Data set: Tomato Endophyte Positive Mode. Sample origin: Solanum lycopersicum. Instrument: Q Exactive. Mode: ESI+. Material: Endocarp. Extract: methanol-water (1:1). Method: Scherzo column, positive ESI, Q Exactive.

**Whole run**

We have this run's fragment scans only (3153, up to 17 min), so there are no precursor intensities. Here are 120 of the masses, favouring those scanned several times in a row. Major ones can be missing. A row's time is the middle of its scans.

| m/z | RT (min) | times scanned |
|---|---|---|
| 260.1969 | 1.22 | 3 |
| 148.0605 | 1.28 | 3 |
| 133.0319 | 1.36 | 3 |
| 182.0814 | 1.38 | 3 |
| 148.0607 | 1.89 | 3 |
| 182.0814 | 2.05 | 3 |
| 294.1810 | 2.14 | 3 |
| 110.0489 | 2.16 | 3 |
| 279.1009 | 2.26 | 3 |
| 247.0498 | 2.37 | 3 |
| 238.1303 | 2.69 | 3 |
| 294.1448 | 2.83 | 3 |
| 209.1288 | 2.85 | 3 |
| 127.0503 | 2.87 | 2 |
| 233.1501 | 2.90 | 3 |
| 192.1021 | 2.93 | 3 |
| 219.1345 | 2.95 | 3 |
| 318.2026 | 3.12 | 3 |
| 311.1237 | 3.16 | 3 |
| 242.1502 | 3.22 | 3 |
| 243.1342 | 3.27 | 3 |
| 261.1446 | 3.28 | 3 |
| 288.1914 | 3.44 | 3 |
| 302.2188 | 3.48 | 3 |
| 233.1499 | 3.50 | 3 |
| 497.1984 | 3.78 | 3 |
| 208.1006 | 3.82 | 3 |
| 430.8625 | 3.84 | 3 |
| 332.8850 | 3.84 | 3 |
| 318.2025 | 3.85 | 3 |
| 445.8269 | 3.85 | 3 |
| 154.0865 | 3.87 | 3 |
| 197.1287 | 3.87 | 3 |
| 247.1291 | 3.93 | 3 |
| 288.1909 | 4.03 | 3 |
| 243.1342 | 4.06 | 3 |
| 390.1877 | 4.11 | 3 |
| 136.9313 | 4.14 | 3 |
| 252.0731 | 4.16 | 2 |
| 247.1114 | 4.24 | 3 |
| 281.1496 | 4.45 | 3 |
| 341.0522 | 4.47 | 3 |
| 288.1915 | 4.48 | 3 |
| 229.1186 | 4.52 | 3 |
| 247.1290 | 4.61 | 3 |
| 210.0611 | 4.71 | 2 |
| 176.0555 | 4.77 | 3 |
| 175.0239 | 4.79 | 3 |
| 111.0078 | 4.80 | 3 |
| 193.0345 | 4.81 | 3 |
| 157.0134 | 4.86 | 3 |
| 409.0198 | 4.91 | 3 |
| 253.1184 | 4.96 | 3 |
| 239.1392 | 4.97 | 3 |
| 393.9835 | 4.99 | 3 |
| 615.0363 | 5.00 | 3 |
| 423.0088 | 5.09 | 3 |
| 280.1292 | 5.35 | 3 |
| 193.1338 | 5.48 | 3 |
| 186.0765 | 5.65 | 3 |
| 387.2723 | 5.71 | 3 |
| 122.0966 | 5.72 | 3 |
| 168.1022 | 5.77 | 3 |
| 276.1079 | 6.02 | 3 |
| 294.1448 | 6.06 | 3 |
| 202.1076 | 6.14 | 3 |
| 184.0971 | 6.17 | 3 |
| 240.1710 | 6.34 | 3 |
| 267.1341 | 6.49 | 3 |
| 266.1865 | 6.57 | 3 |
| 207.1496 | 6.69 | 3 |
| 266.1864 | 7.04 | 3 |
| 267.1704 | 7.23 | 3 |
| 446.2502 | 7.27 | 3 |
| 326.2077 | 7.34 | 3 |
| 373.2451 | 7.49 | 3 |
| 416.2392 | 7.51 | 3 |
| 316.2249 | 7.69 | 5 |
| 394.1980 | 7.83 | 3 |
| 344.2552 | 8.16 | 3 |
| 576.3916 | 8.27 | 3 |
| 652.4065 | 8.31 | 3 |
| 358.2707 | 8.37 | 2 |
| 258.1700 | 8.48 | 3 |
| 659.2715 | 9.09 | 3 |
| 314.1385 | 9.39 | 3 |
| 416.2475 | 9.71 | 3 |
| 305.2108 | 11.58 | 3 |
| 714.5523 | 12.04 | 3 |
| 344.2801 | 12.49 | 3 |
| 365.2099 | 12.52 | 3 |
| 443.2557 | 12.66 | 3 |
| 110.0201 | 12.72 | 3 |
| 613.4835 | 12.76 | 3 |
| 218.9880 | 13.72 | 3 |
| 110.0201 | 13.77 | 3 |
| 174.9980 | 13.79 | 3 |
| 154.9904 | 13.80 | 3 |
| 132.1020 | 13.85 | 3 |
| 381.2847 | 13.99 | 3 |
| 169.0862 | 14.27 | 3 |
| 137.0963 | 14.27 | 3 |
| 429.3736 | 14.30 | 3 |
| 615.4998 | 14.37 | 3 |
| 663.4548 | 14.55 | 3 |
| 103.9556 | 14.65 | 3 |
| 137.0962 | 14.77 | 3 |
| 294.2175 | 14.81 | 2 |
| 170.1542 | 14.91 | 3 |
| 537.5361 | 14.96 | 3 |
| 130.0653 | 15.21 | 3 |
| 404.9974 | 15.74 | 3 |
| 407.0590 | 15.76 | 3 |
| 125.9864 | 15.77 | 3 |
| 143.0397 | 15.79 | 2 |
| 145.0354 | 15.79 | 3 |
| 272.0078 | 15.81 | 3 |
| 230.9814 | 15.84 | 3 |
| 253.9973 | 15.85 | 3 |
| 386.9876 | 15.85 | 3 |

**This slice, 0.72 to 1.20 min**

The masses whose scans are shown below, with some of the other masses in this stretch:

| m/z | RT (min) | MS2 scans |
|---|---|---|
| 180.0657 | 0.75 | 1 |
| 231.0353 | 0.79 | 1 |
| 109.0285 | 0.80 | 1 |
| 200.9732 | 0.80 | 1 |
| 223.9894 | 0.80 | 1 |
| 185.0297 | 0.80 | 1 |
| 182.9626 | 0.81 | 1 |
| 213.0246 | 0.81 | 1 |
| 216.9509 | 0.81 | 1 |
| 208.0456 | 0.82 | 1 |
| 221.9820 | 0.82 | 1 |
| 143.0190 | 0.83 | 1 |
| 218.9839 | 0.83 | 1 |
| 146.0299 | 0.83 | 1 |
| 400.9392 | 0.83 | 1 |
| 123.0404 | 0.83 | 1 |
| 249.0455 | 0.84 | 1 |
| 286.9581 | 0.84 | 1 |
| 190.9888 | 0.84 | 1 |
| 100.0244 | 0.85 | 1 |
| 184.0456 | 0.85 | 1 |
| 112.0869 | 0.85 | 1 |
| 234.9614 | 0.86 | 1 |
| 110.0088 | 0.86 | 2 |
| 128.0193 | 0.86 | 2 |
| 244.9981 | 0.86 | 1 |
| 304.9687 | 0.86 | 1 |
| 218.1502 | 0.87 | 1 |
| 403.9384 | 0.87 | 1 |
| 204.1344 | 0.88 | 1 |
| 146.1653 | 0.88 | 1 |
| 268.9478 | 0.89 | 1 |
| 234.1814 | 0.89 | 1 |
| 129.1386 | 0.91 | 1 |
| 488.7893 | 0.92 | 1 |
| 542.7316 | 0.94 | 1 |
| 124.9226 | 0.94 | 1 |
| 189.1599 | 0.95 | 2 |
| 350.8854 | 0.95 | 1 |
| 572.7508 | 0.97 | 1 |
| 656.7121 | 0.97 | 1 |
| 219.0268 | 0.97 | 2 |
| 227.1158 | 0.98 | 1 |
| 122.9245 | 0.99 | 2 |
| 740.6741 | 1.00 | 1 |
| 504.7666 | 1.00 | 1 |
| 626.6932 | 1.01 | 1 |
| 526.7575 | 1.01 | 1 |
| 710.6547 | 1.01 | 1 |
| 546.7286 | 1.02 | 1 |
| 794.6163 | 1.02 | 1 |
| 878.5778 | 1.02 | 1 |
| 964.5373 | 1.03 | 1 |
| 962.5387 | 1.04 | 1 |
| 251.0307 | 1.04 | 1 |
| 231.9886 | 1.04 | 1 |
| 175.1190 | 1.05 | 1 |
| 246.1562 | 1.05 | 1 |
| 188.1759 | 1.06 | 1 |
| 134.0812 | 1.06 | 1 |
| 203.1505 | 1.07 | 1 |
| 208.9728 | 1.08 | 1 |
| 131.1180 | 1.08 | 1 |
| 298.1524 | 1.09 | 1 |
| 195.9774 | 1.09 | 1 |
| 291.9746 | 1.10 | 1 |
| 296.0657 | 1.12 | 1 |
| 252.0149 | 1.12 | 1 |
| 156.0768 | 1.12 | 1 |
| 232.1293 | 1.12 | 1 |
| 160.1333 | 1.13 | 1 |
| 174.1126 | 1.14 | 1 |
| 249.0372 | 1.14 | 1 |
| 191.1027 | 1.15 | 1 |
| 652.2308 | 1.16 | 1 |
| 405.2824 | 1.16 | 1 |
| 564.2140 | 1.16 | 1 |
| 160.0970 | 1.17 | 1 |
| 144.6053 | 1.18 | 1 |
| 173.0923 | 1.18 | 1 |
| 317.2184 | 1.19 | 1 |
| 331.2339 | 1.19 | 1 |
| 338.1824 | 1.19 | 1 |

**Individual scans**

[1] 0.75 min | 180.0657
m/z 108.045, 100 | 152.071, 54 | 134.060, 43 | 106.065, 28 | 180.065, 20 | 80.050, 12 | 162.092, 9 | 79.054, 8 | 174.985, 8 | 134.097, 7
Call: The ion is C9H10NO3+. (p = 1.00).
Ranked candidates: alapyridaine, CC(C(=O)[O-])[n+]1cc(O)ccc1CO as [M+H-H2O]+, p=4%; 2-[2-formyl-5-(hydroxymethyl)pyrrol-1-yl]propanoic acid, CC(C(=O)O)n1c(C=O)ccc1CO as [M+H-H2O]+ (in silico), p=4%; CC1C(=O)OCc2ccc(C=O)n21 as [M+H]+, p=3%; not listed, p=89%
Fragment ions: 180.065 C9H10NO3+ (precursor); 152.071 C8H10NO2+ (loss of CO); 134.060 C8H8NO+ (loss of CH2O2); 108.045 C6H6NO+ (loss of C3H4O2); 106.065 C7H8N+ (loss of C2H2O3); 80.050 C5H6N+ (loss of C4H4O3); 79.054 C6H7+ (loss of C3H3NO3)

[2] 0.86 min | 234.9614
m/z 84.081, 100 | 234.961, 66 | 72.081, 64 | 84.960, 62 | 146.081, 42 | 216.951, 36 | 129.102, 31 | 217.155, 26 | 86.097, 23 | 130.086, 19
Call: Reads as inorganic or metal-containing ion. This scan alone may not settle the call. (p = 0.78)

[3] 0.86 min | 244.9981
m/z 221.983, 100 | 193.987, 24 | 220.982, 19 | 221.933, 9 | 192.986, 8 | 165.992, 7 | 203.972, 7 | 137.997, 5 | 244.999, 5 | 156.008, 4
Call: Reads as inorganic or metal-containing ion. (p = 0.80)

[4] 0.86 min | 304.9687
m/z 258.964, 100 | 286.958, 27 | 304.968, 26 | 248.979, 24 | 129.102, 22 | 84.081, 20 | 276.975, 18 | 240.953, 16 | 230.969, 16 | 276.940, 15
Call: Reads as inorganic or metal-containing ion. (p = 0.80)

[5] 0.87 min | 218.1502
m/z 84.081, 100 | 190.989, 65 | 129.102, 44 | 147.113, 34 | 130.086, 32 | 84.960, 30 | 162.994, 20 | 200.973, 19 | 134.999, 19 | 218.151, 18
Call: Tentative composition C9H20N3O3+. This ion alone may not settle the call. (p = 0.85).
Fragment ions: 218.151 C9H20N3O3+ (precursor); 147.113 C6H15N2O2+ (loss of C3H5NO); 130.086 C6H12NO2+ (loss of C3H8N2O); 129.102 C6H13N2O+ (loss of C3H7NO2); 84.081 C5H10N+ (loss of C4H10N2O3)

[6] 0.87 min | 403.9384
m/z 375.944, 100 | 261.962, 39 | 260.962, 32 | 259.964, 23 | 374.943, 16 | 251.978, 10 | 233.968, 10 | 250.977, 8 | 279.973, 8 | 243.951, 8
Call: Reads as inorganic or metal-containing ion. (p = 0.80)

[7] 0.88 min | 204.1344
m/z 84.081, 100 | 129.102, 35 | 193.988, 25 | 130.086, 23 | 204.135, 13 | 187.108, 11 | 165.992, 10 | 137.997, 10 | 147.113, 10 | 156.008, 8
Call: [M+H]+ of C8H17N3O3; probably GK dipeptide, NCCCCC(NC(=O)CN)C(=O)O or a near isomer. (p = 0.73). Class: Carboxylic acids and derivatives.
Fragment ions: 204.135 C8H18N3O3+ (precursor); 187.108 C8H15N2O3+ (loss of NH3); 147.113 C6H15N2O2+ (loss of C2H3NO); 130.086 C6H12NO2+ (loss of C2H6N2O); 129.102 C6H13N2O+ (loss of C2H5NO2); 84.081 C5H10N+ (loss of C3H8N2O3)

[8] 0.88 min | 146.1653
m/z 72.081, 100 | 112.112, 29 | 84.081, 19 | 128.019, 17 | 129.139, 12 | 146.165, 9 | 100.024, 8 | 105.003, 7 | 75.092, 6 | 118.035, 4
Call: Putatively spermidine (C7H19N3, [M+H]+): NCCCCNCCCN. (Organic nitrogen compounds > Organonitrogen compounds).
Fragment ions: 146.165 C7H20N3+ (precursor); 129.139 C7H17N2+ (loss of NH3); 75.092 C3H11N2+ (loss of C4H9N); 72.081 C4H10N+ (piece *CCCCN)

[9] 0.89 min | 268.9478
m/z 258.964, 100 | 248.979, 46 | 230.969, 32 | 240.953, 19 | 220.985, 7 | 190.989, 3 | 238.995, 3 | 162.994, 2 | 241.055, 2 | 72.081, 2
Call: Reads as inorganic or metal-containing ion. (p = 0.80)

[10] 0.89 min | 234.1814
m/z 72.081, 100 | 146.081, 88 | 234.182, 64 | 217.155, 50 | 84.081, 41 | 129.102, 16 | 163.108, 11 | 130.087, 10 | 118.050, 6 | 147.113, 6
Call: Level 3: related to the [M+H]+ ion of N1-Acetylspermidine, CC(=O)NCCCNCCCCN, with +CH2O2 (+46.0055 Da). So [M+H]+ of C10H23N3O3. The formula is firmer than the structure.
Fragment ions: 234.182 C10H24N3O3+ (precursor); 217.155 C10H21N2O3+ (loss of NH3); 163.108 C6H15N2O3+ (loss of C4H9N); 147.113 C6H15N2O2+ (loss of C4H9NO); 146.081 C6H12NO3+ (loss of C4H12N2); 130.087 C6H12NO2+ (loss of C4H12N2O); 129.102 C6H13N2O+ (loss of C4H11NO2); 118.050 C4H8NO3+ (loss of C6H16N2); 84.081 C5H10N+ (loss of C5H14N2O3); 72.081 C4H10N+ (loss of C6H14N2O3)

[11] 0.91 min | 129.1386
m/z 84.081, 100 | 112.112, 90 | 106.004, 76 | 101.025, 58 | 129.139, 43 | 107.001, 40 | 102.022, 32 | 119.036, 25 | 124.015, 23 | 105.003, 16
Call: Comes out with scan 8, and together they fit one molecule, C7H19N3, as [M+H]+ there and [M+H-NH3]+ here. So this ion is probably C7H17N2+.

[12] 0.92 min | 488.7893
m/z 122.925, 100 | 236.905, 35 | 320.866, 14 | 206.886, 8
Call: Reads as inorganic or metal-containing ion. (p = 0.80)

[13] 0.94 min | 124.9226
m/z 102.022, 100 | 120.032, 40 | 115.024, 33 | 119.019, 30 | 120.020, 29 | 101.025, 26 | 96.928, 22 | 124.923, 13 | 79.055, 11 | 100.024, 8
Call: Neutral losses: CO to 96.928.

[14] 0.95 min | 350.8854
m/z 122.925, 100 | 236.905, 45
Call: Reads as inorganic or metal-containing ion. (p = 0.65)

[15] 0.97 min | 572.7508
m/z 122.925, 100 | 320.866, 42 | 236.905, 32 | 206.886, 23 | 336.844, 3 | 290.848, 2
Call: Reads as inorganic or metal-containing ion. (p = 0.80)

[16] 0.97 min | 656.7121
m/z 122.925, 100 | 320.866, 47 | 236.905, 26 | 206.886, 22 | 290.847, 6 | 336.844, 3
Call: Reads as inorganic or metal-containing ion. (p = 0.80)

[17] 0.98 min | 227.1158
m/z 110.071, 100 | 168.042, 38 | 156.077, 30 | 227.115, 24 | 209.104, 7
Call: The ion is C9H20KN2O2+. This ion alone may not settle the call.

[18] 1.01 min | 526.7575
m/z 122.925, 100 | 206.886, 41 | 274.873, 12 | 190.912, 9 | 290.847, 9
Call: Reads as inorganic or metal-containing ion. (p = 0.80)

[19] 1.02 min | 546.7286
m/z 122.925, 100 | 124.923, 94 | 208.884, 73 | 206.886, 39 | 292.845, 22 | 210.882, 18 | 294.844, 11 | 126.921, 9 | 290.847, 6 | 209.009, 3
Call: Reads as inorganic or metal-containing ion. (p = 0.80)

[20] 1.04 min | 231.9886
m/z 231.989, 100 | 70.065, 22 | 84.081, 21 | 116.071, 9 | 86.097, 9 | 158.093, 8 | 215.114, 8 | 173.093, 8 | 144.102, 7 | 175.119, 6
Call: Not annotated.

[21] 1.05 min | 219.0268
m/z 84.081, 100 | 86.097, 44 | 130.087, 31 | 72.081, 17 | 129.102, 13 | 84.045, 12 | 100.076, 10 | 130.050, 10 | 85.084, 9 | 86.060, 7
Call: By mass alone: 130.050 C5H8NO3+, 86.060 C4H8NO+, 84.045 C4H6NO+.

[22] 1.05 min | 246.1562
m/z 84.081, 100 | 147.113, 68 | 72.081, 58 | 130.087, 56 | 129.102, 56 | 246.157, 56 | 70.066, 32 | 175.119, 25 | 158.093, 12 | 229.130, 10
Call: Ion C9H20N5O3+, likely [M+H]+ of C9H19N5O3; structure open. (p = 0.98). Class: Carboxylic acids and derivatives.
Ranked candidates for C9H19N5O3 [M+H]+: alanylarginine, CC(N)C(=O)NC(CCCN=C(N)N)C(=O)O, p=22%; Arginylalanine, CC(NC(=O)C(N)CCCNC(=N)N)C(=O)O, p=13%; not listed, p=65%
Fragment ions: 246.157 C9H20N5O3+ (precursor); 229.130 C9H17N4O3+ (loss of NH3); 175.119 C6H15N4O2+ (loss of C3H5NO); 158.093 C6H12N3O2+ (loss of C3H8N2O); 147.113 C6H15N2O2+ (loss of C3H5N3O); 130.087 C6H12NO2+ (loss of C3H8N4O); 129.102 C6H13N2O+ (loss of C3H7N3O2); 84.081 C5H10N+ (loss of C4H10N4O3); 72.081 C4H10N+ (loss of C5H10N4O3); 70.066 C4H8N+ (loss of C5H12N4O3)

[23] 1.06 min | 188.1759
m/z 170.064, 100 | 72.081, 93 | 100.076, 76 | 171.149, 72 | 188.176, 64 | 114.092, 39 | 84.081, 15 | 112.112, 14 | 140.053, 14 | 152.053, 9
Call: [M+H]+ of C9H21N3O, probably N1-Acetylspermidine, CC(=O)NCCCNCCCCN. (p = 0.77). Class: Carboximidic acids and derivatives.
Ranked candidates for C9H21N3O [M+H]+: N1-Acetylspermidine, CC(=O)NCCCNCCCCN, p=77%; not listed, p=23%
Fragment ions: 188.176 C9H22N3O+ (precursor); 171.149 C9H19N2O+ (loss of NH3); 114.092 C6H12NO+ (loss of C3H10N2); 112.112 C7H14N+ (loss of C2H8N2O); 100.076 C5H10NO+ (piece *CCCNC(C)=O); 84.081 C5H10N+ (loss of C4H12N2O); 72.081 C4H10N+ (piece *CCCCN)

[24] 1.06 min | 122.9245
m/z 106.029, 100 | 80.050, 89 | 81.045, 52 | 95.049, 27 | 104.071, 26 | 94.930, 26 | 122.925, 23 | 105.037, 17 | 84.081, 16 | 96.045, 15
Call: Neutral losses: CO to 94.930.

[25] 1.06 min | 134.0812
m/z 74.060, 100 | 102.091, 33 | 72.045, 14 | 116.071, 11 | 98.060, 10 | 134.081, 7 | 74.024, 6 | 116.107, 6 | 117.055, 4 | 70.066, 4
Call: Ion C5H12NO3+, likely [M+H]+ of C5H11NO3; structure open. (p = 0.89). Class: Carboxylic acids and derivatives.
Fragment ions: 134.081 C5H12NO3+ (precursor); 117.055 C5H9O3+ (loss of NH3); 116.071 C5H10NO2+ (loss of H2O); 98.060 C5H8NO+ (loss of 2 H2O); 74.060 C3H8NO+ (loss of C2H4O2); 74.024 C2H4NO2+ (loss of C3H8O); 72.045 C3H6NO+ (loss of C2H6O2)

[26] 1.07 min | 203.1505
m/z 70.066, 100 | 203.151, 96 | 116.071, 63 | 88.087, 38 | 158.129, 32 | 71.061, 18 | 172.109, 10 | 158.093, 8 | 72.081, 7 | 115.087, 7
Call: [M+H]+ of C8H18N4O2; best candidate, uncertain: Symmetric dimethylarginine, CN=C(NC)NCCCC(N)C(=O)O. (p = 0.52). Class: Carboxylic acids and derivatives.
Ranked candidates for C8H18N4O2 [M+H]+: Symmetric dimethylarginine, CN=C(NC)NCCCC(N)C(=O)O, p=52%; N,N-dimethylarginine, [H]N=C(NCCCC(N)C(=O)O)N(C)C, p=12%; not listed, p=36%
Fragment ions: 203.151 C8H19N4O2+ (precursor); 172.109 C7H14N3O2+ (loss of CH5N); 158.129 C7H16N3O+ (loss of CH3NO); 158.093 C6H12N3O2+ (loss of C2H7N); 116.071 C5H10NO2+ (loss of C3H9N3); 115.087 C5H11N2O+ (loss of C3H8N2O); 88.087 C3H10N3+ (loss of C5H9NO2); 72.081 C4H10N+ (loss of C4H9N3O2); 71.061 C3H7N2+ (loss of C5H12N2O2); 70.066 C4H8N+ (loss of C4H11N3O2)

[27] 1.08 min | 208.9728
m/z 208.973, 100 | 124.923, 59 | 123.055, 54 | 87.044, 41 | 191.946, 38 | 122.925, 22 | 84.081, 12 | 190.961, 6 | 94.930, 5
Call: Reads as inorganic or metal-containing ion. This scan alone may not settle the call. (p = 0.78)

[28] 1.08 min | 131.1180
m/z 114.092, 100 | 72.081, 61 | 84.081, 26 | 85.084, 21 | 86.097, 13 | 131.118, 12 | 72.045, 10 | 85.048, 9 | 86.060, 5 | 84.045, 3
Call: C6H14N2O, [M+H]+: N-acetylputrescine or an isomer (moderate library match). CC(=O)NCCCCN. Class: Organic acids and derivatives / Carboximidic acids and derivatives.
Fragment ions: 131.118 C6H15N2O+ (precursor); 114.092 C6H12NO+ (loss of NH3); 86.097 C5H12N+ (loss of CH3NO); 84.081 C5H10N+ (loss of CH5NO); 72.081 C4H10N+ (loss of C2H5NO); 72.045 C3H6NO+ (loss of C3H9N)

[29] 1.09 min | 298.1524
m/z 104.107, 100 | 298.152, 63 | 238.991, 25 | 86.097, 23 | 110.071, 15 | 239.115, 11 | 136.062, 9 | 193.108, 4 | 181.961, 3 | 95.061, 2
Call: By mass alone: 136.062 C5H6N5+, 110.071 C5H8N3+, 104.107 C5H14NO+, 86.097 C5H12N+. Often a marker: 104.107 (choline), 86.097 (leucine or isoleucine immonium); isomers are possible.

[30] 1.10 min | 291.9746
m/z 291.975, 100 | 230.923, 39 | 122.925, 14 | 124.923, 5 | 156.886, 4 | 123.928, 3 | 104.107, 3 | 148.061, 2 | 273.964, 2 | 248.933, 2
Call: Reads as inorganic or metal-containing ion. (p = 0.80)

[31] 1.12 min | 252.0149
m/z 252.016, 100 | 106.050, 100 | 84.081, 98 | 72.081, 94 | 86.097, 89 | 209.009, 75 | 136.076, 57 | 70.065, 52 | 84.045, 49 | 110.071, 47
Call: Neutral losses: HNCO to 209.009.

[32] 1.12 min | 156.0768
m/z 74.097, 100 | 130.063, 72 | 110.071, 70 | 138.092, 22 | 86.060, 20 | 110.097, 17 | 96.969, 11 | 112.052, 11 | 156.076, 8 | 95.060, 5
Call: The ion is C6H10N3O2+.

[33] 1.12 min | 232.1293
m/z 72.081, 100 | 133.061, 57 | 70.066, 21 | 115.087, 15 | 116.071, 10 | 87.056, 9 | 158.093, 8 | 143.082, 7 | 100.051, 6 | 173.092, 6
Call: Ion C9H18N3O4+, likely [M+H]+ of C9H17N3O4; structure open. (p = 0.94). Class: Carboxylic acids and derivatives.
Fragment ions: 173.092 C7H13N2O3+ (loss of C2H5NO); 158.093 C6H12N3O2+ (loss of C3H6O2); 143.082 C6H11N2O2+ (loss of C3H7NO2); 133.061 C4H9N2O3+ (loss of C5H9NO); 116.071 C5H10NO2+ (loss of C4H8N2O2); 115.087 C5H11N2O+ (loss of C4H7NO3); 100.051 C3H6N3O+ (loss of C6H12O3); 87.056 C3H7N2O+ (loss of C6H11NO3); 72.081 C4H10N+ (loss of C5H8N2O4); 70.066 C4H8N+ (loss of C5H10N2O4)

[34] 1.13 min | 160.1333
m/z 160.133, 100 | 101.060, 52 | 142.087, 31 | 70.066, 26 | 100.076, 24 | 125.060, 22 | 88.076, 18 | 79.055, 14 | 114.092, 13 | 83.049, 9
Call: The ion is C8H18NO2+. (p = 0.98).
Fragment ions: 160.133 C8H18NO2+ (precursor); 114.092 C6H12NO+ (loss of C2H6O); 101.060 C5H9O2+ (loss of C3H9N); 100.076 C5H10NO+ (loss of C3H8O); 88.076 C4H10NO+ (loss of C4H8O); 83.049 C5H7O+; 79.055 C6H7+; 70.066 C4H8N+ (loss of C4H10O2)

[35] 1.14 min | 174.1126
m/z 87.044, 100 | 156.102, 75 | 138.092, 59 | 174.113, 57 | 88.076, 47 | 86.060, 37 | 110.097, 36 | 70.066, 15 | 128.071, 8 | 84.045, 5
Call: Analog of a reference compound (CC(CO)NCCCC(=O)O); mass difference +12.0000, +C. Ion C8H16NO3+, neutral C8H15NO3. The scaffold is a hypothesis.
Fragment ions: 174.113 C8H16NO3+ (precursor); 156.102 C8H14NO2+ (loss of H2O); 138.092 C8H12NO+ (loss of 2 H2O); 110.097 C7H12N+ (loss of CH2O2 + H2O); 88.076 C4H10NO+ (loss of C4H6O2); 87.044 C4H7O2+ (loss of C4H9NO); 86.060 C4H8NO+ (loss of C4H8O2); 70.066 C4H8N+ (loss of C4H8O3)

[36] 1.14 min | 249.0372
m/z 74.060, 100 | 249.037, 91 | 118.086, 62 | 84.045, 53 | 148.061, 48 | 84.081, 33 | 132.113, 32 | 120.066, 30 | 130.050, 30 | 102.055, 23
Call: By mass alone: 130.050 C5H8NO3+, 120.066 C4H10NO3+, 102.055 C4H8NO2+, 84.045 C4H6NO+, 74.060 C3H8NO+. Often a marker: 84.045 (glutamate or glutamine fragment); isomers are possible.

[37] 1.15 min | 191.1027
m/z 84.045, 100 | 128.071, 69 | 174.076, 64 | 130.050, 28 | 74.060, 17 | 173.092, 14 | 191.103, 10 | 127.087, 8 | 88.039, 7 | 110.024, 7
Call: Ion C7H15N2O4+, likely [M+H]+ of C7H14N2O4; structure open. (p = 0.99). Class: Carboxylic acids and derivatives.
Ranked candidates for C7H14N2O4 [M+H]+: n5-(2-hydroxyethyl)-l-glutamine, NC(CCC(=O)NCCO)C(=O)O, p=41%; not listed, p=59%
Fragment ions: 191.103 C7H15N2O4+ (precursor); 174.076 C7H12NO4+ (loss of NH3); 173.092 C7H13N2O3+ (loss of H2O); 130.050 C5H8NO3+ (loss of C2H7NO); 128.071 C6H10NO2+ (loss of CH5NO2); 127.087 C6H11N2O+ (loss of CH2O2 + H2O); 110.024 C5H4NO2+; 88.039 C3H6NO2+ (loss of C4H9NO2); 84.045 C4H6NO+ (loss of C3H9NO3); 74.060 C3H8NO+ (loss of C4H7NO3)

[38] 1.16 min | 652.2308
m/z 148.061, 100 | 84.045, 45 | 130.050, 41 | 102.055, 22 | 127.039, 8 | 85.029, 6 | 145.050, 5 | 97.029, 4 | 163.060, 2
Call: By mass alone: 130.050 C5H8NO3+, 127.039 C6H7O3+, 102.055 C4H8NO2+, 85.029 C4H5O2+, 84.045 C4H6NO+. Often a marker: 84.045 (glutamate or glutamine fragment); isomers are possible.

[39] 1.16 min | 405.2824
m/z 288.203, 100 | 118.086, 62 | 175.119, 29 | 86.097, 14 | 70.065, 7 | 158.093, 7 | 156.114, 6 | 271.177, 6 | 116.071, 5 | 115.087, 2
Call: By mass alone: 158.093 C6H12N3O2+, 156.114 C7H14N3O+, 118.086 C5H12NO2+, 86.097 C5H12N+, 70.065 C4H8N+. Ranked ion formulas (unconfirmed): C17H37N6O5+ 0.24.

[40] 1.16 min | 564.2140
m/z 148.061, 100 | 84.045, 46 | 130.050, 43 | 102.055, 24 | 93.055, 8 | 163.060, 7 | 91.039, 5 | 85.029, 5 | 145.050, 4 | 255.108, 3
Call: By mass alone: 130.050 C5H8NO3+, 102.055 C4H8NO2+, 93.055 C3H9O3+, 91.039 C3H7O3+, 84.045 C4H6NO+. Often a marker: 84.045 (glutamate or glutamine fragment); isomers are possible.

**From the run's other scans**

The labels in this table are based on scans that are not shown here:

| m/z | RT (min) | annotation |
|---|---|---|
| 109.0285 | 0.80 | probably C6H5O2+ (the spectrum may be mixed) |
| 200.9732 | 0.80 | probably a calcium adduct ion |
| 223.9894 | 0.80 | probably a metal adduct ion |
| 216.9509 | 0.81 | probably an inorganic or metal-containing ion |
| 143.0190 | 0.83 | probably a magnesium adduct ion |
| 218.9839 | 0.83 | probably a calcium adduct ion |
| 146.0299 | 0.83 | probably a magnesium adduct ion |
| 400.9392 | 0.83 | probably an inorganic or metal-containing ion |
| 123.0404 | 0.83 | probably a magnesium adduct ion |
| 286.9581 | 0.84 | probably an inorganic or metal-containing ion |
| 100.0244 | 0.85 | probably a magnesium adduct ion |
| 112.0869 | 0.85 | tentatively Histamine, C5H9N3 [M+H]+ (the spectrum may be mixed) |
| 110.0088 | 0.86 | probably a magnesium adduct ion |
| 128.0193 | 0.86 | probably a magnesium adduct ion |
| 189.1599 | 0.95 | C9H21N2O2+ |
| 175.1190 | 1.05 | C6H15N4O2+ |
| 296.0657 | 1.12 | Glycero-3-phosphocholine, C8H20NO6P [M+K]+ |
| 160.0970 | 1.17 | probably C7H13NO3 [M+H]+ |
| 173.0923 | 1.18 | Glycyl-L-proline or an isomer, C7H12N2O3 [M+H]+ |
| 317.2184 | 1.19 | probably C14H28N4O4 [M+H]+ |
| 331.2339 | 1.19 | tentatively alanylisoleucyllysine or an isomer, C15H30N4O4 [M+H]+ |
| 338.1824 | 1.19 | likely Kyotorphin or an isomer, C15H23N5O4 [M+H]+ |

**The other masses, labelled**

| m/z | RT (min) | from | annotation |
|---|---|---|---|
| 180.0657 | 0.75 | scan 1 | C9H10NO3+ |
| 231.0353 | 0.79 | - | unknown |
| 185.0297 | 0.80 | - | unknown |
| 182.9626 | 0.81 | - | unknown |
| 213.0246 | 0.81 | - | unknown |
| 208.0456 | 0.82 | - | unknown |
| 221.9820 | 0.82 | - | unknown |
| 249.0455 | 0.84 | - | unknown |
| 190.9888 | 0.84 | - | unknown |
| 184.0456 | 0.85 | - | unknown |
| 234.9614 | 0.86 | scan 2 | probably an inorganic or metal-containing ion |
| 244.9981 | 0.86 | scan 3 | probably an inorganic or metal-containing ion |
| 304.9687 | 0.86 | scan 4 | probably an inorganic or metal-containing ion |
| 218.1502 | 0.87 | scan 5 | tentatively C9H20N3O3+ |
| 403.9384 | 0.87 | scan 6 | probably an inorganic or metal-containing ion |
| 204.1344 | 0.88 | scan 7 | likely GK dipeptide or an isomer, C8H17N3O3 [M+H]+ |
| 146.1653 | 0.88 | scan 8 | putatively spermidine, C7H19N3 [M+H]+ |
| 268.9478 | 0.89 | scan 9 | probably an inorganic or metal-containing ion |
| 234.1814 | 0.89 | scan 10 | probably C10H23N3O3 [M+H]+ |
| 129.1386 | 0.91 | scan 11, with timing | probably [M+H-NH3]+ of the molecule that gives 146.1653 (putatively spermidine) |
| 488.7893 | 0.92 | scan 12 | probably an inorganic or metal-containing ion |
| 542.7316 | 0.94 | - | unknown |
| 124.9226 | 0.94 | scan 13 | unknown |
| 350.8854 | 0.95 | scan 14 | probably an inorganic or metal-containing ion |
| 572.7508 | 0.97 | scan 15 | probably an inorganic or metal-containing ion |
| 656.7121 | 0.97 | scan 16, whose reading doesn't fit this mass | unknown |
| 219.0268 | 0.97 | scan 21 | unknown |
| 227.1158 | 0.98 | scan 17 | probably C9H20KN2O2+ |
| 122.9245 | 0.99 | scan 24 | unknown |
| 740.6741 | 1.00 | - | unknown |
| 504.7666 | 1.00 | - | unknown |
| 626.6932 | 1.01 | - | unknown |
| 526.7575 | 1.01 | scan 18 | probably an inorganic or metal-containing ion |
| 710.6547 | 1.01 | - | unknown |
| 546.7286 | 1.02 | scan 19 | probably an inorganic or metal-containing ion |
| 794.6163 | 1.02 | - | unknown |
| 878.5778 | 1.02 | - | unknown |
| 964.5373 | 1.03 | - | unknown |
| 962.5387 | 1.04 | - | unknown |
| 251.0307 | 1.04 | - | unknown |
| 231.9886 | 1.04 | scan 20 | unknown |
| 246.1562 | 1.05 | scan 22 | probably C9H19N5O3 [M+H]+ |
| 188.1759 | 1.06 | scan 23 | likely N1-Acetylspermidine, C9H21N3O [M+H]+ |
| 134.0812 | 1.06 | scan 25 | probably C5H11NO3 [M+H]+ |
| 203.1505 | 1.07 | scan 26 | tentatively Symmetric dimethylarginine, C8H18N4O2 [M+H]+ |
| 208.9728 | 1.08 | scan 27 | probably an inorganic or metal-containing ion |
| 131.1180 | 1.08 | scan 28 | tentatively N-acetylputrescine or an isomer, C6H14N2O [M+H]+ |
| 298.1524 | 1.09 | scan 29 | unknown |
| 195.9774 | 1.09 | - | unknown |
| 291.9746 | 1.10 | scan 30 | probably an inorganic or metal-containing ion |
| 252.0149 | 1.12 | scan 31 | unknown |
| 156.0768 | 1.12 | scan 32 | probably C6H10N3O2+ |
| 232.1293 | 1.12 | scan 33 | probably C9H17N3O4 [M+H]+ |
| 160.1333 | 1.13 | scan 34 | C8H18NO2+ |
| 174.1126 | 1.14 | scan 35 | C8H16NO3+ |
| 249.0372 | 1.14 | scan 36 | unknown |
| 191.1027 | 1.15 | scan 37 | probably C7H14N2O4 [M+H]+ |
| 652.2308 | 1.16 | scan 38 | unknown |
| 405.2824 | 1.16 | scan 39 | unknown |
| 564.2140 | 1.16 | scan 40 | unknown |
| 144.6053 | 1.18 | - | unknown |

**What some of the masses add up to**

- At 0.88 min, 2 masses probably come from one molecule, putatively spermidine (C7H19N3): 146.1653 [M+H]+ and 129.1386 [M+H-NH3]+.